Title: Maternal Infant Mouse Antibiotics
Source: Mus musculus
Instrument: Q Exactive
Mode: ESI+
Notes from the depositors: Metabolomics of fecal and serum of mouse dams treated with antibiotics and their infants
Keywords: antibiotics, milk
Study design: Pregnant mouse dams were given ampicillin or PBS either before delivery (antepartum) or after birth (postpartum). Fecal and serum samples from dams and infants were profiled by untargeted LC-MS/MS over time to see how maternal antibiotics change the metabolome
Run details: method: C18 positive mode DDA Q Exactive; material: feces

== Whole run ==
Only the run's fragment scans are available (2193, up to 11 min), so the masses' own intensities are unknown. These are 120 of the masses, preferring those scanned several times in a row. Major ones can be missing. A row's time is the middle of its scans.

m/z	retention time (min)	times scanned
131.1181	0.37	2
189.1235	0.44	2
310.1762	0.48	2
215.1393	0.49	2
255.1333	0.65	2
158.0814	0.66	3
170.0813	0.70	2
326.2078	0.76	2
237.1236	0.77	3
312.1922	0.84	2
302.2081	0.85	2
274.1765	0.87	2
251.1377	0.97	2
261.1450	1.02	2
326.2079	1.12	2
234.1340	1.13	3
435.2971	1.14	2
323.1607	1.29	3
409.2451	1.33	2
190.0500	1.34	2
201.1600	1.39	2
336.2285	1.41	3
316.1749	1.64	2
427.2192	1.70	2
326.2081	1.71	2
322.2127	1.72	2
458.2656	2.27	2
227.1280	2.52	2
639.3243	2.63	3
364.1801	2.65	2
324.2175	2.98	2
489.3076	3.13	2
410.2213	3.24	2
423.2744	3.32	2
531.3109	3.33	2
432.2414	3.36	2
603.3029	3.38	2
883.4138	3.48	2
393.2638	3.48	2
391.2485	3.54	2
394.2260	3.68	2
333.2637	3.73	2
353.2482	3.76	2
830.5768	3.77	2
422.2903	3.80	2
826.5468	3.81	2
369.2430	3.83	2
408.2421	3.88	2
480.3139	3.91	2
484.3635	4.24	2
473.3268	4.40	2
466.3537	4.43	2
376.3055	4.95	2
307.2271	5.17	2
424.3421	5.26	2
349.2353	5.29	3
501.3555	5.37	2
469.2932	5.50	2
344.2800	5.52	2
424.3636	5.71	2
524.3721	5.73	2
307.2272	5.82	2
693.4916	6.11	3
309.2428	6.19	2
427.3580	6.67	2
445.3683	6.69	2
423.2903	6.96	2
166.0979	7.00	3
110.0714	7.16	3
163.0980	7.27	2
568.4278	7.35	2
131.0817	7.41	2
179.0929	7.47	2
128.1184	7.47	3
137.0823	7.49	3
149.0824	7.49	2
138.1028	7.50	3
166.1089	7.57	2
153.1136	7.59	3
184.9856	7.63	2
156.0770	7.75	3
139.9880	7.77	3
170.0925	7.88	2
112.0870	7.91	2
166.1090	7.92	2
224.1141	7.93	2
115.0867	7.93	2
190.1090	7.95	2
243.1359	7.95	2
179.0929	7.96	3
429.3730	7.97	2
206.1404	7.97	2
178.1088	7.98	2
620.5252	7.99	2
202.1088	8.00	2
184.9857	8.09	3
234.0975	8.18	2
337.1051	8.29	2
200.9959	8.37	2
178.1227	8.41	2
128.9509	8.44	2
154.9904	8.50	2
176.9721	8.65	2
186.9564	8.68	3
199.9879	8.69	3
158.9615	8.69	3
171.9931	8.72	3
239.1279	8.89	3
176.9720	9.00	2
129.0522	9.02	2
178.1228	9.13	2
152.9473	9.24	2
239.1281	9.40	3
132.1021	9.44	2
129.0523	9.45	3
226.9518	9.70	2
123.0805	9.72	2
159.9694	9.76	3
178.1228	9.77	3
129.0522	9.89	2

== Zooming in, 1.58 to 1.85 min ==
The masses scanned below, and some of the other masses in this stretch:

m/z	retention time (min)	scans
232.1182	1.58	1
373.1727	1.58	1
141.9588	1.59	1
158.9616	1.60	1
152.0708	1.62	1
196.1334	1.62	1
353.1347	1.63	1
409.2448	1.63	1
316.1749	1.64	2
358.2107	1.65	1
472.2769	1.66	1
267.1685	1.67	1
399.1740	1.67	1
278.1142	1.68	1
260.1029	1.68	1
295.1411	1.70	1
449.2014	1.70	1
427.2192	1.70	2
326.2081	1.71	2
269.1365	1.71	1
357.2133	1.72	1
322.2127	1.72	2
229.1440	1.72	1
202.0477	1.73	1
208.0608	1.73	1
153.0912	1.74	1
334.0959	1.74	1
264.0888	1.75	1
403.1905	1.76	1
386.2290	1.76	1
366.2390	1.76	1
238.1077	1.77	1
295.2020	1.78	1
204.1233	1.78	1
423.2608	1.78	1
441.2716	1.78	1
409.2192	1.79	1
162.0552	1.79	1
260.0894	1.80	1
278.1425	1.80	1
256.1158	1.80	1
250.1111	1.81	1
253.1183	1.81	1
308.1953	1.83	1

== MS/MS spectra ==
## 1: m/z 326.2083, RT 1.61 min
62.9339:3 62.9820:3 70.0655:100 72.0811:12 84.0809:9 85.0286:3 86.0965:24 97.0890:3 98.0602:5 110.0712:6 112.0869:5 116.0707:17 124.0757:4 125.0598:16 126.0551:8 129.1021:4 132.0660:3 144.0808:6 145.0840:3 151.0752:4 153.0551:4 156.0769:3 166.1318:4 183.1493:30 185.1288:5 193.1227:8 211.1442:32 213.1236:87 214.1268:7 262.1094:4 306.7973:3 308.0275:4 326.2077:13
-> [M+H]+ of C16H27N3O4; a weak lead is Ile-Pro-Pro, CCC(C)C(N)C(=O)N1CCCC1C(=O)N1CCCC1C(=O)O or something close to it. (p = 0.55). Likely class: Polypeptides.
Peak assignments: m/z 326.2077 C16H28N3O4+ (precursor); m/z 213.1236 C10H17N2O3+; m/z 211.1442 C11H19N2O2+; m/z 193.1227 C12H17O2+; m/z 185.1288 C9H17N2O2+; m/z 183.1493 C10H19N2O+; m/z 151.0752 C9H11O2+; m/z 144.0808 C10H10N+; m/z 129.1021 C6H13N2O+; m/z 126.0551 C6H8NO2+; m/z 125.0598 C7H9O2+; m/z 124.0757 C7H10NO+; m/z 116.0707 C5H10NO2+; m/z 112.0869 C5H10N3+; m/z 110.0712 C5H8N3+; m/z 98.0602 C5H8NO+; m/z 86.0965 C5H12N+; m/z 84.0809 C5H10N+; m/z 72.0811 C4H10N+; m/z 70.0655 C4H8N+

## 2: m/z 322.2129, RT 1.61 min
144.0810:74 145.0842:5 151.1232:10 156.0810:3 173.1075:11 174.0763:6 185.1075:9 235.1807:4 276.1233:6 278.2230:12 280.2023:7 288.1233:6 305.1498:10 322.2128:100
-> Best ion formula, uncertain: C17H28N3O3+. (p = 0.66).
Peak assignments: m/z 322.2128 C17H28N3O3+ (precursor); m/z 280.2023 C15H26N3O2+; m/z 278.2230 C16H28N3O+; m/z 235.1807 C14H23N2O+; m/z 173.1075 C11H13N2+; m/z 151.1232 C9H15N2+; m/z 144.0810 C10H10N+

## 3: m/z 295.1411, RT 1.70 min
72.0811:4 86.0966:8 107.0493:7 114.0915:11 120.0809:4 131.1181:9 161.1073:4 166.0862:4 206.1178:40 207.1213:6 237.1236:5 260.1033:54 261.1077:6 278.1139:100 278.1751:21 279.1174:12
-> C13H19N4O4+; most likely C13H15N3O4 as [M+NH4]+. No structure assigned. A better scan would help confirm this. (p = 0.72).
Peak assignments: m/z 278.1139 C13H16N3O4+; m/z 260.1033 C13H14N3O3+; m/z 237.1236 C12H17N2O3+; m/z 206.1178 C12H16NO2+; m/z 131.1181 C6H15N2O+; m/z 120.0809 C8H10N+; m/z 114.0915 C6H12NO+; m/z 107.0493 C7H7O+; m/z 86.0966 C5H12N+

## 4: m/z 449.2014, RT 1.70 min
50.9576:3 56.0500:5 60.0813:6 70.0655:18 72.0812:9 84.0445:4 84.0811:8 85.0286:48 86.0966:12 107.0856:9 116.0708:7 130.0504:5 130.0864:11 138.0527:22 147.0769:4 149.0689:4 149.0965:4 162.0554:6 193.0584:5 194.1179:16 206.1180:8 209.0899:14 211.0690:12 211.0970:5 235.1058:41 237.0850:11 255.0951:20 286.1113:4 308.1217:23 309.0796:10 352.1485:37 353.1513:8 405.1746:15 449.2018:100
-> C19H30N4NaO7+; most likely C19H30N4O7 as [M+Na]+. No structure assigned. (p = 0.92). Likely class: Polypeptides.
Peak assignments: m/z 449.2018 C19H30N4NaO7+ (precursor); m/z 405.1746 C17H26N4NaO6+; m/z 352.1485 C14H23N3NaO6+; m/z 308.1217 C12H19N3NaO5+; m/z 255.0951 C9H16N2NaO5+; m/z 237.0850 C9H14N2NaO4+; m/z 235.1058 C10H16N2NaO3+; m/z 211.0970 C11H15O4+; m/z 211.0690 C7H12N2NaO4+; m/z 209.0899 C8H14N2NaO3+; m/z 206.1180 C12H16NO2+; m/z 194.1179 C11H16NO2+; m/z 193.0584 C7H10N2NaO3+; m/z 162.0554 C9H8NO2+; m/z 149.0965 C10H13O+; m/z 149.0689 C6H10N2NaO+; m/z 147.0769 C5H11N2O3+; m/z 138.0527 C5H9NNaO2+; m/z 130.0864 C6H12NO2+; m/z 130.0504 C5H8NO3+; m/z 116.0708 C5H10NO2+; m/z 107.0856 C8H11+; m/z 86.0966 C5H12N+; m/z 85.0286 C4H5O2+; m/z 84.0811 C5H10N+; m/z 84.0445 C4H6NO+; m/z 72.0812 C4H10N+; m/z 70.0655 C4H8N+; m/z 60.0813 C3H10N+; m/z 56.0500 C3H6N+

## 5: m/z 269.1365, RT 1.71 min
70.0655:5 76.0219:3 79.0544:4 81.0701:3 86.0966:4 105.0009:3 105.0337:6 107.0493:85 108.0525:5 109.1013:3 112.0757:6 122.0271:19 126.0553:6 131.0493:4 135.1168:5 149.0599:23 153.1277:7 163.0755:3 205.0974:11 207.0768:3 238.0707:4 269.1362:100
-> Small ions: 153.1277 C10H17O+, 135.1168 C10H15+, 112.0757 C6H10NO+, 107.0493 C7H7O+, 70.0655 C4H8N+. No formula scored well. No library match.

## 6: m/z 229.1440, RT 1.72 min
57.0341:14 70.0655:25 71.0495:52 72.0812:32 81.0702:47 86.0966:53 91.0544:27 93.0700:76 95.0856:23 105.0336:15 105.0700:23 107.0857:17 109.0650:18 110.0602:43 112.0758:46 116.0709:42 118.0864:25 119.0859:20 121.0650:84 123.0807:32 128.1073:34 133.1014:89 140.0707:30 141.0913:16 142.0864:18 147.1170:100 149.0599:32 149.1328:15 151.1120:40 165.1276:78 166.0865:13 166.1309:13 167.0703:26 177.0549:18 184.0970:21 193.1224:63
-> Losses from the precursor: 2 H2O to 193.1224, CH2O2 + H2O to 165.1276. Small ions: 165.1276 C11H17O+, 151.1120 C10H15O+, 149.1328 C11H17+, 141.0913 C8H13O2+, 123.0807 C8H11O+, 109.0650 C7H9O+, 107.0857 C8H11+, 95.0856 C7H11+, 93.0700 C7H9+, 86.0966 C5H12N+, 81.0702 C6H9+, 72.0812 C4H10N+, 71.0495 C4H7O+, 70.0655 C4H8N+. No formula scored well. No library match.

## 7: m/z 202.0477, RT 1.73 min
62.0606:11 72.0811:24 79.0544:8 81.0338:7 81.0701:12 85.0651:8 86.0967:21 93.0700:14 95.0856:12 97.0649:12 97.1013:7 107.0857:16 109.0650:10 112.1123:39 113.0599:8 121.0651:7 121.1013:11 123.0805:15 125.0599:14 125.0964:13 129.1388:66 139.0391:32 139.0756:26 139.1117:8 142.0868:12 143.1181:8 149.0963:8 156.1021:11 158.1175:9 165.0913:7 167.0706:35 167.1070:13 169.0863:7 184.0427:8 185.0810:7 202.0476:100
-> Best ion formula, uncertain: C9H9NNaO3+. This ion alone may not settle the call. Much of the strong signal is not assigned to this ion.

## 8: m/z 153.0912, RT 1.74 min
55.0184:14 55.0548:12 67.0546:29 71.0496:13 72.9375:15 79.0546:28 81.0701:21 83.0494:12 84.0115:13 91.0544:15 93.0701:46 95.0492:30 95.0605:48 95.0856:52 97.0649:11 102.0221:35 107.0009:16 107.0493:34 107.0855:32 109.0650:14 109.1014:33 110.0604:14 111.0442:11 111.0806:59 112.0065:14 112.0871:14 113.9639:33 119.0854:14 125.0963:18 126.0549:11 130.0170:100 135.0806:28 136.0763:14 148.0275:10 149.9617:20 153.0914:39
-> The ion is C9H13O2+. (p = 1.00).
Peak assignments: m/z 153.0914 C9H13O2+ (precursor); m/z 135.0806 C9H11O+; m/z 125.0963 C8H13O+; m/z 111.0806 C7H11O+; m/z 111.0442 C6H7O2+; m/z 109.1014 C8H13+; m/z 109.0650 C7H9O+; m/z 107.0855 C8H11+; m/z 107.0493 C7H7O+; m/z 95.0856 C7H11+; m/z 95.0492 C6H7O+; m/z 93.0701 C7H9+; m/z 91.0544 C7H7+; m/z 83.0494 C5H7O+; m/z 81.0701 C6H9+; m/z 79.0546 C6H7+; m/z 71.0496 C4H7O+; m/z 67.0546 C5H7+; m/z 55.0548 C4H7+; m/z 55.0184 C3H3O+

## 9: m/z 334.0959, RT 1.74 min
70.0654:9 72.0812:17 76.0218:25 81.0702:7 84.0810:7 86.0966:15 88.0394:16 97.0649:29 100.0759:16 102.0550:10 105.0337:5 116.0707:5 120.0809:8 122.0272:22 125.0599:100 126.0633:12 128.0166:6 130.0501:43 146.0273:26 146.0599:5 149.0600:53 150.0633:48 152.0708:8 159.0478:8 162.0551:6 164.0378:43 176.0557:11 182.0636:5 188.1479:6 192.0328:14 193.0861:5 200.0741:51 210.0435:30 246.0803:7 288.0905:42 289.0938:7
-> Best ion formula, uncertain: C13H20NO7S+. (p = 0.85).
Peak assignments: m/z 288.0905 C12H18NO5S+; m/z 246.0803 C10H16NO4S+; m/z 210.0435 C6H12NO5S+; m/z 200.0741 C9H14NO2S+; m/z 193.0861 C11H13O3+; m/z 192.0328 C6H10NO4S+; m/z 182.0636 C9H12NOS+; m/z 176.0557 C6H10NO5+; m/z 164.0378 C5H10NO3S+; m/z 162.0551 C9H8NO2+; m/z 159.0478 C7H11O2S+; m/z 149.0600 C9H9O2+; m/z 146.0599 C9H8NO+; m/z 146.0273 C5H8NO2S+; m/z 130.0501 C5H8NO3+; m/z 128.0166 C5H6NOS+; m/z 125.0599 C7H9O2+; m/z 122.0272 C3H8NO2S+; m/z 120.0809 C8H10N+; m/z 116.0707 C5H10NO2+; m/z 105.0337 C7H5O+; m/z 102.0550 C4H8NO2+; m/z 100.0759 C5H10NO+; m/z 97.0649 C6H9O+; m/z 88.0394 C3H6NO2+; m/z 86.0966 C5H12N+; m/z 84.0810 C5H10N+; m/z 81.0702 C6H9+; m/z 76.0218 C2H6NS+; m/z 72.0812 C4H10N+; m/z 70.0654 C4H8N+

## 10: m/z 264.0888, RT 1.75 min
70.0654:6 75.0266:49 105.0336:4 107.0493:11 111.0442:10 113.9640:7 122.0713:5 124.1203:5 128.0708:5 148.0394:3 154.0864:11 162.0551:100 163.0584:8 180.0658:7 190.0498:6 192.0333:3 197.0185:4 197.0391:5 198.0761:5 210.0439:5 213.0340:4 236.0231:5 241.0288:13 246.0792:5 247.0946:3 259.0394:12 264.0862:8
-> Best ion formula, uncertain: C13H14NO5+. (p = 0.72).
Peak assignments: m/z 264.0862 C13H14NO5+ (precursor); m/z 198.0761 C9H12NO4+; m/z 190.0498 C10H8NO3+; m/z 180.0658 C9H10NO3+; m/z 162.0551 C9H8NO2+; m/z 128.0708 C6H10NO2+; m/z 111.0442 C6H7O2+; m/z 107.0493 C7H7O+; m/z 70.0654 C4H8N+

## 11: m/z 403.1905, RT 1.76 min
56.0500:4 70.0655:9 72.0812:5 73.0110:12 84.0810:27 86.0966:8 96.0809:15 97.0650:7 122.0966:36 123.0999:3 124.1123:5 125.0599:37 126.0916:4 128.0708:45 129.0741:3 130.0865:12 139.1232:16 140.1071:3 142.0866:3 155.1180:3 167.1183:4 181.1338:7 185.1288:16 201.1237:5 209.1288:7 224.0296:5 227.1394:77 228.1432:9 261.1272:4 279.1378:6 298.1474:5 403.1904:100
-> Small ions: 139.1232 C8H15N2+, 130.0865 C6H12NO2+, 128.0708 C6H10NO2+, 126.0916 C7H12NO+, 125.0599 C7H9O2+, 124.1123 C8H14N+, 122.0966 C8H12N+, 97.0650 C6H9O+, 96.0809 C6H10N+, 86.0966 C5H12N+, 84.0810 C5H10N+, 72.0812 C4H10N+, 70.0655 C4H8N+, 56.0500 C3H6N+. Candidate ion formulas, none certain: C18H31N2O6S+, score 0.22. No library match.

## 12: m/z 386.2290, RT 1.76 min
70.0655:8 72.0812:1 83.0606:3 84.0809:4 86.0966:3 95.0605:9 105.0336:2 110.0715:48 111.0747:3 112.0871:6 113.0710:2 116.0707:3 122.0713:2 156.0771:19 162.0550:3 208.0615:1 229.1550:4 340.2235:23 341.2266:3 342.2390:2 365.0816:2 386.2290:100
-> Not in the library, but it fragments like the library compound (CCCCCC(C)NC(Cc1cnc[nH]1)C(=O)O) offset by +132.0423 = +C5H8O4. Ion C18H32N3O6+, neutral C18H31N3O6. The link is tentative.
Peak assignments: m/z 386.2290 C18H32N3O6+ (precursor); m/z 342.2390 C17H32N3O4+; m/z 340.2235 C17H30N3O4+; m/z 156.0771 C6H10N3O2+; m/z 112.0871 C5H10N3+; m/z 110.0715 C5H8N3+; m/z 95.0605 C5H7N2+; m/z 83.0606 C4H7N2+

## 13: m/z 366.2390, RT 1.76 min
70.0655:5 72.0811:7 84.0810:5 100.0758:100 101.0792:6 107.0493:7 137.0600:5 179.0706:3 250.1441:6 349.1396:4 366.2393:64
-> C19H32N3O4+; most likely C19H31N3O4 as [M+H]+. No structure assigned. (p = 0.89). Likely class: Phenols.
Peak assignments: m/z 366.2393 C19H32N3O4+ (precursor); m/z 250.1441 C14H20NO3+; m/z 137.0600 C8H9O2+; m/z 107.0493 C7H7O+; m/z 100.0758 C5H10NO+; m/z 84.0810 C5H10N+; m/z 72.0811 C4H10N+; m/z 70.0655 C4H8N+
Possible structures for C19H31N3O4 [M+H]+ (probability): COc1cc(CCC(=O)NCCCCNCCCNC(C)=O)ccc1O (in silico), p=0.19; something else, p=0.81

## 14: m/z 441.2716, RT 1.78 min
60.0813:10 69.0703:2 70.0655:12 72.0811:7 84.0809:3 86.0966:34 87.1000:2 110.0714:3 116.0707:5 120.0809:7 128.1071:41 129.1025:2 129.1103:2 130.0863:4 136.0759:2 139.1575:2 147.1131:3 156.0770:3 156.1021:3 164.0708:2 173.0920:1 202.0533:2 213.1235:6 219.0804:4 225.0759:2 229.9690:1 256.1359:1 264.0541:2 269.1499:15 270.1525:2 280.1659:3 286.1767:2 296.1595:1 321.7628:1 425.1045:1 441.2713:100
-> The ion is C21H37N4O6+. This ion alone may not settle the call. (p = 0.94).
Peak assignments: m/z 441.2713 C21H37N4O6+ (precursor); m/z 286.1767 C13H24N3O4+; m/z 280.1659 C14H22N3O3+; m/z 269.1499 C13H21N2O4+; m/z 225.0759 C11H13O5+; m/z 219.0804 C16H11O+; m/z 213.1235 C10H17N2O3+; m/z 164.0708 C9H10NO2+; m/z 156.1021 C8H14NO2+; m/z 156.0770 C6H10N3O2+; m/z 147.1131 C6H15N2O2+; m/z 136.0759 C8H10NO+; m/z 130.0863 C6H12NO2+; m/z 129.1025 C6H13N2O+; m/z 128.1071 C7H14NO+; m/z 120.0809 C8H10N+; m/z 116.0707 C5H10NO2+; m/z 110.0714 C5H8N3+; m/z 86.0966 C5H12N+; m/z 84.0809 C5H10N+; m/z 72.0811 C4H10N+; m/z 70.0655 C4H8N+; m/z 69.0703 C5H9+; m/z 60.0813 C3H10N+

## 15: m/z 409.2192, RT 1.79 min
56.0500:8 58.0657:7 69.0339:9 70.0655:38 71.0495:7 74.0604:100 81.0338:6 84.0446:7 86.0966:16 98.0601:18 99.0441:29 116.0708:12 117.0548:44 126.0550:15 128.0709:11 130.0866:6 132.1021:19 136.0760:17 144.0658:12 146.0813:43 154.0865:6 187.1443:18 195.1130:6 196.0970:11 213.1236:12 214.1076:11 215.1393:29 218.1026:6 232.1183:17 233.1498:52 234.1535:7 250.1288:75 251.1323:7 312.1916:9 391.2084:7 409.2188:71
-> Best ion formula, uncertain: C17H33N2O9+. (p = 0.50).
Peak assignments: m/z 409.2188 C17H33N2O9+ (precursor); m/z 391.2084 C17H31N2O8+; m/z 250.1288 C10H20NO6+; m/z 233.1498 C10H21N2O4+; m/z 232.1183 C10H18NO5+; m/z 218.1026 C9H16NO5+; m/z 215.1393 C10H19N2O3+; m/z 214.1076 C10H16NO4+; m/z 213.1236 C10H17N2O3+; m/z 196.0970 C10H14NO3+; m/z 195.1130 C10H15N2O2+; m/z 187.1443 C9H19N2O2+; m/z 154.0865 C8H12NO2+; m/z 146.0813 C6H12NO3+; m/z 144.0658 C6H10NO3+; m/z 136.0760 C8H10NO+; m/z 132.1021 C6H14NO2+; m/z 130.0866 C6H12NO2+; m/z 128.0709 C6H10NO2+; m/z 126.0550 C6H8NO2+; m/z 117.0548 C5H9O3+; m/z 116.0708 C5H10NO2+; m/z 99.0441 C5H7O2+; m/z 98.0601 C5H8NO+; m/z 86.0966 C5H12N+; m/z 84.0446 C4H6NO+; m/z 81.0338 C5H5O+; m/z 74.0604 C3H8NO+; m/z 71.0495 C4H7O+; m/z 70.0655 C4H8N+; m/z 69.0339 C4H5O+; m/z 58.0657 C3H8N+; m/z 56.0500 C3H6N+

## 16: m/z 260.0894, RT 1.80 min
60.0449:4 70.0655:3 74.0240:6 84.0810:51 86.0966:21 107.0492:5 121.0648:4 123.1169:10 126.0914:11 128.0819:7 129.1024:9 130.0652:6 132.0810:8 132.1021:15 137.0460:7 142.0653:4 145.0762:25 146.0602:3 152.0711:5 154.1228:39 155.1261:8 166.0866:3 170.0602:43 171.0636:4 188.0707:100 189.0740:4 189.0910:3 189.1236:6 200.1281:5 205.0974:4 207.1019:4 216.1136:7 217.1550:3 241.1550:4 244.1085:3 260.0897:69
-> C12H15NNaO4+; most likely C12H15NO4 as [M+Na]+. No structure assigned. This ion alone may not settle the call. (p = 0.91).
Peak assignments: m/z 260.0897 C12H15NNaO4+ (precursor); m/z 207.1019 C12H15O3+; m/z 188.0707 C11H10NO2+; m/z 170.0602 C11H8NO+; m/z 152.0711 C8H10NO2+; m/z 142.0653 C10H8N+; m/z 132.0810 C9H10N+; m/z 130.0652 C9H8N+; m/z 126.0914 C7H12NO+; m/z 123.1169 C9H15+; m/z 107.0492 C7H7O+; m/z 86.0966 C5H12N+; m/z 84.0810 C5H10N+; m/z 74.0240 C2H4NO2+

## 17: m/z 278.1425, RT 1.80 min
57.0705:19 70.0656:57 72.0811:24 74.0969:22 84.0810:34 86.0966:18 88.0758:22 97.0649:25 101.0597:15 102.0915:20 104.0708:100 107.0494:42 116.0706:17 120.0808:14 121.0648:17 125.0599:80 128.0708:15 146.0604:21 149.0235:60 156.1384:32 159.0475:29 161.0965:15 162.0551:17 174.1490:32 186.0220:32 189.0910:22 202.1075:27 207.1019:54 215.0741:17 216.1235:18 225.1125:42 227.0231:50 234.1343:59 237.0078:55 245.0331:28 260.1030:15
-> Small ions: 174.1490 C9H20NO2+, 156.1384 C9H18NO+, 128.0708 C6H10NO2+, 120.0808 C8H10N+, 116.0706 C5H10NO2+, 104.0708 C4H10NO2+, 102.0915 C5H12NO+, 101.0597 C5H9O2+, 97.0649 C6H9O+, 88.0758 C4H10NO+, 86.0966 C5H12N+, 84.0810 C5H10N+, 74.0969 C4H12N+, 72.0811 C4H10N+, 70.0656 C4H8N+, 57.0705 C4H9+. Candidate ion formulas, none certain: C12H24NO4S+, score 0.33. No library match.

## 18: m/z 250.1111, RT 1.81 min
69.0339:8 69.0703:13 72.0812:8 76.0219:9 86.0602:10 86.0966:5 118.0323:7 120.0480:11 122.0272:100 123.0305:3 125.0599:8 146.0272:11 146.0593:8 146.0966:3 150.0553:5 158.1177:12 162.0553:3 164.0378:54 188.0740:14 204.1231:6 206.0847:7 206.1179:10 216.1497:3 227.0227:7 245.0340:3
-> C10H20NO4S+; most likely C10H19NO4S as [M+H]+. No structure assigned. (p = 0.90). Likely class: Carboxylic acids and derivatives.
Peak assignments: m/z 206.0847 C8H16NO3S+; m/z 204.1231 C9H18NO4+; m/z 188.0740 C8H14NO2S+; m/z 164.0378 C5H10NO3S+; m/z 158.1177 C8H16NO2+; m/z 150.0553 C8H8NO2+; m/z 146.0593 C9H8NO+; m/z 146.0272 C5H8NO2S+; m/z 125.0599 C7H9O2+; m/z 122.0272 C3H8NO2S+; m/z 120.0480 C4H10NOS+; m/z 118.0323 C4H8NOS+; m/z 86.0966 C5H12N+; m/z 86.0602 C4H8NO+; m/z 76.0219 C2H6NS+; m/z 72.0812 C4H10N+; m/z 69.0703 C5H9+; m/z 69.0339 C4H5O+
Possible structures for C10H19NO4S [M+H]+ (probability): N-acetylfelinine*, CC(=O)NC(CSC(C)(C)CCO)C(=O)O, p=0.16; CC(=O)NC(CSCCC(C)(C)O)C(=O)O, p=0.04; something else, p=0.80

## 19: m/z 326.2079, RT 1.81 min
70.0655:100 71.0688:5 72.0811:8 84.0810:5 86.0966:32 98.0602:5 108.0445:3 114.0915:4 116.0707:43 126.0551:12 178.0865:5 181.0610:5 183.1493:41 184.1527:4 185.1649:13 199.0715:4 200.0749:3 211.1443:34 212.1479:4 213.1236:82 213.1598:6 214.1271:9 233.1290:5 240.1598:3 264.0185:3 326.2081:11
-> [M+H]+ of C16H27N3O4; a weak lead is Ile-Pro-Pro, CCC(C)C(N)C(=O)N1CCCC1C(=O)N1CCCC1C(=O)O or something close to it. (p = 0.55). Likely class: Polypeptides.
Peak assignments: m/z 326.2081 C16H28N3O4+ (precursor); m/z 233.1290 C13H17N2O2+; m/z 213.1598 C11H21N2O2+; m/z 213.1236 C10H17N2O3+; m/z 211.1443 C11H19N2O2+; m/z 185.1649 C10H21N2O+; m/z 183.1493 C10H19N2O+; m/z 181.0610 C8H9N2O3+; m/z 178.0865 C10H12NO2+; m/z 126.0551 C6H8NO2+; m/z 116.0707 C5H10NO2+; m/z 114.0915 C6H12NO+; m/z 98.0602 C5H8NO+; m/z 86.0966 C5H12N+; m/z 84.0810 C5H10N+; m/z 72.0811 C4H10N+; m/z 70.0655 C4H8N+

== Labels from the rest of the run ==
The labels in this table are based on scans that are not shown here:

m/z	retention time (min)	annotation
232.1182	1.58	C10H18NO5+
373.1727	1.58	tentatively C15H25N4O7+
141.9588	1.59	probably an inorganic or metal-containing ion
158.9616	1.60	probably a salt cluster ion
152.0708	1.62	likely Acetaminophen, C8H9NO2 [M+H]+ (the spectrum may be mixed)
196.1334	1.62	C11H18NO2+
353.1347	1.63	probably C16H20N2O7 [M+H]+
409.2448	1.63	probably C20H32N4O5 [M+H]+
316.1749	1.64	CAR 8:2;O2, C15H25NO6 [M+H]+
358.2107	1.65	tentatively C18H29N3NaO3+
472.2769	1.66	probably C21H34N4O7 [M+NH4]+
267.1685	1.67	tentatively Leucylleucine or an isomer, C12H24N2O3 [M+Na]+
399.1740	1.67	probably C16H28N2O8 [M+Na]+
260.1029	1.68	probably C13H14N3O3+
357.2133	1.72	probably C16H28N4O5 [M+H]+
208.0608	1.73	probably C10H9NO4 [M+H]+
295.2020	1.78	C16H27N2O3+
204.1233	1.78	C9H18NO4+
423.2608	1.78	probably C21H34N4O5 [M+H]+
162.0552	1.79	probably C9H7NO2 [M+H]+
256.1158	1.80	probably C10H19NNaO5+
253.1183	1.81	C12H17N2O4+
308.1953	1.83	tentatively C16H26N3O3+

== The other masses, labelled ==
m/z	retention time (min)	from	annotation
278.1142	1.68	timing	probably [M+H]+ of the molecule that gives 295.1411 (C13H15N3O4)
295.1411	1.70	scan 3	probably C13H15N3O4 [M+NH4]+
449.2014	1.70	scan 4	probably C19H30N4O7 [M+Na]+
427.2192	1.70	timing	probably [M+H]+ of the molecule that gives 449.2014 (C19H30N4O7)
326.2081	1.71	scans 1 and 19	tentatively Ile-Pro-Pro or an isomer, C16H27N3O4 [M+H]+
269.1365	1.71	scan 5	no label
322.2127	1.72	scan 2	tentatively C17H28N3O3+
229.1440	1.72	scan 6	no label
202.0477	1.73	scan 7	tentatively C9H9NNaO3+ (the spectrum may be mixed)
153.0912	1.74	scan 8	C9H13O2+
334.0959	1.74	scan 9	tentatively C13H20NO7S+
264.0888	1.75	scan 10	tentatively C13H14NO5+
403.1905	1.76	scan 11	no label
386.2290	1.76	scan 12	C18H32N3O6+
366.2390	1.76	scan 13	probably C19H31N3O4 [M+H]+
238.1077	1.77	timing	probably [M+H]+ of the molecule that gives 260.0894 (C12H15NO4)
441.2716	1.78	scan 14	probably C21H37N4O6+
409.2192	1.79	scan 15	tentatively C17H33N2O9+
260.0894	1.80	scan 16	probably C12H15NO4 [M+Na]+
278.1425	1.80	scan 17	no label
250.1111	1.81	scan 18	probably C10H19NO4S [M+H]+

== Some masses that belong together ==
- At 1.70 min, 2 masses probably come from one molecule, C13H15N3O4: 295.1411 [M+NH4]+ and 278.1142 [M+H]+.
- At 1.70 min, 2 masses probably come from one molecule, C19H30N4O7: 449.2014 [M+Na]+ and 427.2192 [M+H]+.
- At 1.80 min, 2 masses probably come from one molecule, C12H15NO4: 260.0894 [M+Na]+ and 238.1077 [M+H]+.